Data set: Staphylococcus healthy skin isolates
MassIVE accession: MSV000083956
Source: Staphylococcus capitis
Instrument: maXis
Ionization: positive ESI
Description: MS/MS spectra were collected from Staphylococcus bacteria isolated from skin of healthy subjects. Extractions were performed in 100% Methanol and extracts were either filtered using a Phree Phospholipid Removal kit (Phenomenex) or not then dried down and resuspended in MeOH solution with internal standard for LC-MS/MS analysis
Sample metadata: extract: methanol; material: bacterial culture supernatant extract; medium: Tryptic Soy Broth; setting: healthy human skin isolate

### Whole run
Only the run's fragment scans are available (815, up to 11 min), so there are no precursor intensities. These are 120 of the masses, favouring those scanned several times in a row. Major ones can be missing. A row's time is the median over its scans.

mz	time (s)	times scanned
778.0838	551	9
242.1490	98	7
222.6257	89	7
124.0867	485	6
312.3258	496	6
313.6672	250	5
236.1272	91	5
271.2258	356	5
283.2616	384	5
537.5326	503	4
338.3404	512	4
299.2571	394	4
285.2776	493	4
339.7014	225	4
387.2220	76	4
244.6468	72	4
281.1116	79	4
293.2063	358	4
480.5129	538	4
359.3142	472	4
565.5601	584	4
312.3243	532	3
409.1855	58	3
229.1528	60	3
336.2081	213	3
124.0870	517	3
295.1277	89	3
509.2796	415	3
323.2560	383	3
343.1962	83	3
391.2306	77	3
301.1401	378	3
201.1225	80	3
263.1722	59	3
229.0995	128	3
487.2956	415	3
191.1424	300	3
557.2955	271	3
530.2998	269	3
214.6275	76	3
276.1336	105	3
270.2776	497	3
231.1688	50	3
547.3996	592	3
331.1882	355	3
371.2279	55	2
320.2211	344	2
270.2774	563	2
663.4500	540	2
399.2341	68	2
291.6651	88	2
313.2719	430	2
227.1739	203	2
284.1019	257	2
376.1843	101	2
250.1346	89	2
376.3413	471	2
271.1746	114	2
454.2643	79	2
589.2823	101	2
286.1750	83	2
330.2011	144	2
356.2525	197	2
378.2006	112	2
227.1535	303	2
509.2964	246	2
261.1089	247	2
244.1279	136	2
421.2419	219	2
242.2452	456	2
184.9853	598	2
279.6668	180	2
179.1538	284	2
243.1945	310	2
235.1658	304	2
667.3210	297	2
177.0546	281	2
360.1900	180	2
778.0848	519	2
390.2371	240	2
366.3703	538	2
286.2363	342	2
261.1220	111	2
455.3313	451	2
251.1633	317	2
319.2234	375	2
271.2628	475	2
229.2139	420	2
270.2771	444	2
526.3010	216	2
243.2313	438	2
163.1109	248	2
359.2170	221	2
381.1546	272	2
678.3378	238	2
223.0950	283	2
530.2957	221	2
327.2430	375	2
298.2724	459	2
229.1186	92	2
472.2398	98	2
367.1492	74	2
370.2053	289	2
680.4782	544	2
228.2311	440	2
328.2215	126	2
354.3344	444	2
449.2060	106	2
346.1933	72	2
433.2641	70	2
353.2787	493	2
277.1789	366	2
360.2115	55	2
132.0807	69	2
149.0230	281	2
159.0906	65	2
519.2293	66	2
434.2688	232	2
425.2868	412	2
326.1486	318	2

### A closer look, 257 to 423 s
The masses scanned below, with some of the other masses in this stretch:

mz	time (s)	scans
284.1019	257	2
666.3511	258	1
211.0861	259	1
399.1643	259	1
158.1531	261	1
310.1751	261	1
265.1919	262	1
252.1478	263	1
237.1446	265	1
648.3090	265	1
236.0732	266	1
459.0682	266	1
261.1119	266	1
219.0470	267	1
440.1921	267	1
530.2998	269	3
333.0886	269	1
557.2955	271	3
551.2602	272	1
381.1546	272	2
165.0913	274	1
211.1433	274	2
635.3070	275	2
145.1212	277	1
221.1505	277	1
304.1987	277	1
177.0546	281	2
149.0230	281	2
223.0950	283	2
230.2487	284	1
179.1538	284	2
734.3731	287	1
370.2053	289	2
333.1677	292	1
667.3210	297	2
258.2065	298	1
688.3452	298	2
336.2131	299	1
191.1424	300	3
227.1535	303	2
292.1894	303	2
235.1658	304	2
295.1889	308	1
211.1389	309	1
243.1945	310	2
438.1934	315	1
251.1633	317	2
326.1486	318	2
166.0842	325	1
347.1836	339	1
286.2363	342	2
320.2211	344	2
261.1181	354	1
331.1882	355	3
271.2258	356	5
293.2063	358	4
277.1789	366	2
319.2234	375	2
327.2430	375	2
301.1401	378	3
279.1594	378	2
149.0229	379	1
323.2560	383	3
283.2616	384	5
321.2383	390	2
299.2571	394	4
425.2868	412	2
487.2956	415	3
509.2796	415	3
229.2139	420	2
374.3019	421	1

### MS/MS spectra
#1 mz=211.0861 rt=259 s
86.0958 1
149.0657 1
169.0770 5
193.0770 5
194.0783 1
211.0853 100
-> [M+H]+ of C13H10N2O; best candidate, uncertain: 1-acetyl beta carboline, CC(=O)c1nccc2c1[nH]c1ccccc12.
Assigned peaks: 211.0853 precursor; 193.0770 C13H9N2+ (H2O lost); 169.0770 C11H9N2+ (C2H2O lost)
Ranked candidates for C13H10N2O [M+H]+: 1-acetyl beta carboline, CC(=O)c1nccc2c1[nH]c1ccccc12: 0.56; 1-(9H-pyrido[3,4-b]indol-3-yl)ethanone, CC(=O)c1cc2c(cn1)[nH]c1ccccc12: 0.04; something else: 0.40

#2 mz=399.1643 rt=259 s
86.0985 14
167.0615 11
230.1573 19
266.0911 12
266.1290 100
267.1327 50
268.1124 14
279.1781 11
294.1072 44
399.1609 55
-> Ion C20H23N4O5+, likely [M+H]+ of C20H22N4O5; structure open. This scan alone may not settle the call.
Assigned peaks: 294.1072 C13H16N3O5+; 266.1290 C16H16N3O+; 266.0911 C15H12N3O2+; 167.0615 C11H7N2+
Ranked candidates for C20H22N4O5 [M+H]+: CC(C)C(NC(=O)c1cc2c(cn1)[nH]c1ccccc12)C(=O)NC(CO)C(=O)O (in silico): 0.18; something else: 0.82

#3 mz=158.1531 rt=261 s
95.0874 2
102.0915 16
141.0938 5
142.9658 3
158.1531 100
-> Ion C9H20NO+, likely [M+H]+ of C9H19NO; structure open.
Assigned peaks: 158.1531 precursor; 102.0915 C5H12NO+ (C4H8 lost)

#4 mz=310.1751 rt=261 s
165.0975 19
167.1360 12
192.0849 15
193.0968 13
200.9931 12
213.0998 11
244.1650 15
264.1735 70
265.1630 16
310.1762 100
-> Best ion formula, uncertain: C15H24N3O4+. Another ion of the same compound would help confirm this.

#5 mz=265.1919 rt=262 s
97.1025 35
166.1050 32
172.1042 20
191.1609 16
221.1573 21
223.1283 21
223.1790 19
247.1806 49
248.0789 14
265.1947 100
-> Losses from the precursor: H2O to 247.1806. Small ions: 97.1025 C7H13+. Formula: undetermined. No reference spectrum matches.

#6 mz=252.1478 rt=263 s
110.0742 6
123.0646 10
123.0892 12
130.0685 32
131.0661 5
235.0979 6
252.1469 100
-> The ion is C16H18N3+. This scan alone may not settle the call.

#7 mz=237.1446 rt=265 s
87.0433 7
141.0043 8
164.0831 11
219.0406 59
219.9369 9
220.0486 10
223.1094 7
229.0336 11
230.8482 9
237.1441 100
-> Best ion formula, uncertain: C12H22NaO3+. Another ion of the same compound would help confirm this.

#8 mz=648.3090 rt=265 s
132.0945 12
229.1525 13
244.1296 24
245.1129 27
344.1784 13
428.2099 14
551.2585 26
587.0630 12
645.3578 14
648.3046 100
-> Ion C31H43N7NaO7+, likely [M+Na]+ of C31H43N7O7; structure open. Another ion of the same compound would help confirm this.

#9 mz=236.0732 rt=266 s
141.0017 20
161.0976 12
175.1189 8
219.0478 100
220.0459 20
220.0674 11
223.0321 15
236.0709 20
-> Best ion formula, uncertain: C12H14NO2S+.
Assigned peaks: 236.0709 precursor; 219.0478 C12H11O2S+ (NH3 lost); 161.0976 C11H13O+ (CHNOS lost); 141.0017 C6H5O2S+ (C6H9N lost)

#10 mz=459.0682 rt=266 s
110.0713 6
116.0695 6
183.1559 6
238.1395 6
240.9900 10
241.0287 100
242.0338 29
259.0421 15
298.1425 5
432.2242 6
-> [2M+Na]+ of C12H10O2S; best candidate, uncertain: Diphenylsulfone, O=S(=O)(c1ccccc1)c1ccccc1. Another ion of the same compound would help confirm this.
Assigned peaks: 240.9900 C11H6NaO3S+

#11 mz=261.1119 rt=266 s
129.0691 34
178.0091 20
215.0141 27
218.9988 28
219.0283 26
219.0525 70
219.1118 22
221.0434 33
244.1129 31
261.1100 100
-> Best ion formula, uncertain: C15H17O4+. This scan alone may not settle the call. Some main peaks are unassigned, so the spectrum may be mixed.

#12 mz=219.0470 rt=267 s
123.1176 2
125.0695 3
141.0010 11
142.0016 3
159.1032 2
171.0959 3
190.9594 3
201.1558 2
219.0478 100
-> Elutes with scan 10, and the two masses fit one molecule, C12H10O2S, as [2M+Na]+ there and [M+H]+ here. [M+H]+ of C12H10O2S; best candidate, uncertain: Diphenylsulfone, O=S(=O)(c1ccccc1)c1ccccc1.

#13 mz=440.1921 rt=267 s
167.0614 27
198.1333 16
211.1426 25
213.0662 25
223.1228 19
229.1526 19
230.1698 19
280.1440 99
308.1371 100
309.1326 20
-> Ion C22H26N5O5+, likely [M+H]+ of C22H25N5O5; structure open. This scan alone may not settle the call.
Assigned peaks: 309.1326 C17H17N4O2+; 280.1440 C17H18N3O+; 223.1228 C15H15N2+; 213.0662 C12H9N2O2+; 211.1426 C11H19N2O2+; 198.1333 C8H16N5O+; 167.0614 C11H7N2+
Ranked candidates for C22H25N5O5 [M+H]+: CC(C)CC(NC(=O)c1cc2c(cn1)[nH]c1ccccc12)C(=O)NC(CC(N)=O)C(=O)O (in silico): 0.13; something else: 0.87

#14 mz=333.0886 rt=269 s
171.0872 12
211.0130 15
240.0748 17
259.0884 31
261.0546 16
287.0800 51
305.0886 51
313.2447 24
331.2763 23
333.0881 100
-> Losses from the precursor: C2H2O3 to 259.0884. Formula: undetermined. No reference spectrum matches.

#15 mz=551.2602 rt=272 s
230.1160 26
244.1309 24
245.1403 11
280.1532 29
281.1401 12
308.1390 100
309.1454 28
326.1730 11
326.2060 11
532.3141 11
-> Ion C28H35N6O6+, likely [M+H]+ of C28H34N6O6; structure open. Class: Carboxylic acids and derivatives. This scan alone may not settle the call.
Assigned peaks: 308.1390 C18H18N3O2+; 230.1160 C14H16NO2+

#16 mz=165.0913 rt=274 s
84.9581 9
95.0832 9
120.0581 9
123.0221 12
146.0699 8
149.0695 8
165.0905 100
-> Best ion formula, uncertain: C10H13O2+. This scan alone may not settle the call.

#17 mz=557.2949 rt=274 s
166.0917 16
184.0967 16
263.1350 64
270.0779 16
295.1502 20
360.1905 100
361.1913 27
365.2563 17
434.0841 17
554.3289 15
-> Ion C29H41N4O7+, likely [M+H]+ of C29H40N4O7; structure open. This scan alone may not settle the call.
Assigned peaks: 360.1905 C19H26N3O4+; 263.1350 C9H19N4O5+; 184.0967 C9H14NO3+

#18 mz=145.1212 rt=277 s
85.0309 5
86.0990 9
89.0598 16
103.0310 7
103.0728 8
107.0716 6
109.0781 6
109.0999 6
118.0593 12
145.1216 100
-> Ion C8H17O2+, likely [M+H]+ of C8H16O2; structure open.

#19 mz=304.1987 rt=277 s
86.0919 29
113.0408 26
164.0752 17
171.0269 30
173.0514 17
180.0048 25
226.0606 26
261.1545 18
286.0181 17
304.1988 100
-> Best ion formula, uncertain: C17H26N3O2+. This scan alone may not settle the call. Some main peaks are unassigned, so the spectrum may be mixed.

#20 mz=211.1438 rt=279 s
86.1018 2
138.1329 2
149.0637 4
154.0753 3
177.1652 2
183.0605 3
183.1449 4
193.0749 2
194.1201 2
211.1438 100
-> Best ion formula, uncertain: C11H19N2O2+.

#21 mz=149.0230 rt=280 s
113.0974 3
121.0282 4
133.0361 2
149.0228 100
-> The ion is C8H5O3+.

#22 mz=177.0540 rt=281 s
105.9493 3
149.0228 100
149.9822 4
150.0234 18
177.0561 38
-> Best ion formula, uncertain: C10H9O3+. May be an in-source fragment.
Assigned peaks: 177.0561 precursor; 149.0228 C8H5O3+ (C2H4 lost)

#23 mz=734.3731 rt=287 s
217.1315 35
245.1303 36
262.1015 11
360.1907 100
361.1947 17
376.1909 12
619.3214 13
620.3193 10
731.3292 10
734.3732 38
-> Tentative formulas, best first: C38H56NO13+ 0.11. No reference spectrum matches.

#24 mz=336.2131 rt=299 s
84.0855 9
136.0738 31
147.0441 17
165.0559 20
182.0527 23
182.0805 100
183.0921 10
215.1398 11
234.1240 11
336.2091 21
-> [M+H]+ of C19H29NO4; a weak lead is C10:0 N-Acyl Tyrosine, CCCCCCCCCC(=O)NC(Cc1ccc(O)cc1)C(=O)O or something close to it. Class: Carboxylic acids and derivatives.
Assigned peaks: 182.0805 C9H12NO3+; 165.0559 C9H9O3+; 147.0441 C9H7O2+; 136.0738 C8H10NO+
Ranked candidates for C19H29NO4 [M+H]+: C10:0 N-Acyl Tyrosine, CCCCCCCCCC(=O)NC(Cc1ccc(O)cc1)C(=O)O: 0.43; something else: 0.57

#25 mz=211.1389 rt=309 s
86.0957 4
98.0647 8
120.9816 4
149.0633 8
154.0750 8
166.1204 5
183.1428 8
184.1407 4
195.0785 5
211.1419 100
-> Losses from the precursor: CO to 183.1428. Small ions: 86.0957 C5H12N+. Formula: undetermined. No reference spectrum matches.

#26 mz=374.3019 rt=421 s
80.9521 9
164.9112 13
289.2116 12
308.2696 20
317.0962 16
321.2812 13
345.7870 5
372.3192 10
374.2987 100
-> Best ion formula, uncertain: C22H41NNaO2+. Another ion of the same compound would help confirm this.

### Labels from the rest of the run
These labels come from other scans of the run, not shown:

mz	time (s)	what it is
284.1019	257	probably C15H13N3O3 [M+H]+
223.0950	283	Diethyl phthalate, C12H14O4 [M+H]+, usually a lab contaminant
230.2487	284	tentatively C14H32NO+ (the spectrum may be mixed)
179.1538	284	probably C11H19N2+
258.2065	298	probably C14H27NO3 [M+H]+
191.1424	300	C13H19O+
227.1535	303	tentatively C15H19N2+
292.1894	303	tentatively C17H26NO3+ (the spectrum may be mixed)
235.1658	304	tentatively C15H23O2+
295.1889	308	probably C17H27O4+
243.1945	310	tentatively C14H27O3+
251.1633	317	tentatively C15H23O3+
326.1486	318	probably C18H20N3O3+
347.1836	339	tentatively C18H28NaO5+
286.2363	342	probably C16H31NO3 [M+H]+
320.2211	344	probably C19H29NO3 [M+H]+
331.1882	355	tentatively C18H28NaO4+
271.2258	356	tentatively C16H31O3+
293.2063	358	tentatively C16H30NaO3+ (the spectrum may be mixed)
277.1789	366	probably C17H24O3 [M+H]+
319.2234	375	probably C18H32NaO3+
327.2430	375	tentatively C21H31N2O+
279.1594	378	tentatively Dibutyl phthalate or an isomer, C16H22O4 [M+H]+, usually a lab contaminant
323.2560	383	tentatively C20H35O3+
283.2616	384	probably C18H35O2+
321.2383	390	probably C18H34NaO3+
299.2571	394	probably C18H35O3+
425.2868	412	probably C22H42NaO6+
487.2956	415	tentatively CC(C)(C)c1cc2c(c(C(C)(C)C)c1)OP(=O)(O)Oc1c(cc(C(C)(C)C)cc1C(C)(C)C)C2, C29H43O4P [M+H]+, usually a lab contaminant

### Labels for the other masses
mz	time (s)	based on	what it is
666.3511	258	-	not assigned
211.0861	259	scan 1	tentatively 1-acetyl beta carboline, C13H10N2O [M+H]+
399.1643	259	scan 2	probably C20H22N4O5 [M+H]+
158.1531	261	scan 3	probably C9H19NO [M+H]+
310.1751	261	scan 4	tentatively C15H24N3O4+
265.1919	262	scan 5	not assigned
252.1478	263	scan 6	probably C16H18N3+
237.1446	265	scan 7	tentatively C12H22NaO3+
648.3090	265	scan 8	probably C31H43N7O7 [M+Na]+
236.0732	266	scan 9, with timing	probably [M+NH4]+ of the molecule that gives 219.0470 (tentatively Diphenylsulfone), usually a lab contaminant
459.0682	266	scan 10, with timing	probably [2M+Na]+ of the molecule that gives 219.0470 (tentatively Diphenylsulfone), usually a lab contaminant
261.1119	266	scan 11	tentatively C15H17O4+ (the spectrum may be mixed)
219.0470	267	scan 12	tentatively Diphenylsulfone, C12H10O2S [M+H]+, usually a lab contaminant
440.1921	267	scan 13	probably C22H25N5O5 [M+H]+
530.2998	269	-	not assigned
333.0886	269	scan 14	not assigned
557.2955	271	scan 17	probably C29H40N4O7 [M+H]+
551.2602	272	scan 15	probably C28H34N6O6 [M+H]+
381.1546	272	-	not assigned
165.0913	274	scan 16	tentatively C10H13O2+
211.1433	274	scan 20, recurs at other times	tentatively C11H19N2O2+ (perhaps background, or a peak's tail)
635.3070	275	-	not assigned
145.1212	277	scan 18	probably C8H16O2 [M+H]+
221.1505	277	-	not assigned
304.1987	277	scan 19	tentatively C17H26N3O2+ (the spectrum may be mixed)
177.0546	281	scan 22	tentatively C10H9O3+
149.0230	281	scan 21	probably C8H5O3+
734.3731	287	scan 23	not assigned
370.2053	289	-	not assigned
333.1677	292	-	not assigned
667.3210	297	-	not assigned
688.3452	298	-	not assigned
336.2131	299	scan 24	tentatively C10:0 N-Acyl Tyrosine or an isomer, C19H29NO4 [M+H]+
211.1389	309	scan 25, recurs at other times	not assigned (perhaps background, or a peak's tail)
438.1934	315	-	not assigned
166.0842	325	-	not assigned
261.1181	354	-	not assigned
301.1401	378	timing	probably [M+Na]+ of the molecule that gives 279.1594 (tentatively Dibutyl phthalate or an isomer), usually a lab contaminant
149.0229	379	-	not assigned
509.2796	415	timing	probably [M+Na]+ of the molecule that gives 487.2956 (C29H43O4P), usually a lab contaminant
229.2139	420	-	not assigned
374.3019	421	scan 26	tentatively C22H41NNaO2+

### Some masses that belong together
- At 267 s, 3 masses probably come from one molecule, tentatively Diphenylsulfone (C12H10O2S), usually a lab contaminant: 219.0470 [M+H]+, 236.0732 [M+NH4]+ and 459.0682 [2M+Na]+.
- At 378 s, 2 masses probably come from one molecule, tentatively Dibutyl phthalate or an isomer (C16H22O4), usually a lab contaminant: 279.1594 [M+H]+ and 301.1401 [M+Na]+.
- At 415 s, 2 masses probably come from one molecule, tentatively CC(C)(C)c1cc2c(c(C(C)(C)C)c1)OP(=O)(O)Oc1c(cc(C(C)(C)C)cc1C(C)(C)C)C2 (C29H43O4P), usually a lab contaminant: 487.2956 [M+H]+ and 509.2796 [M+Na]+.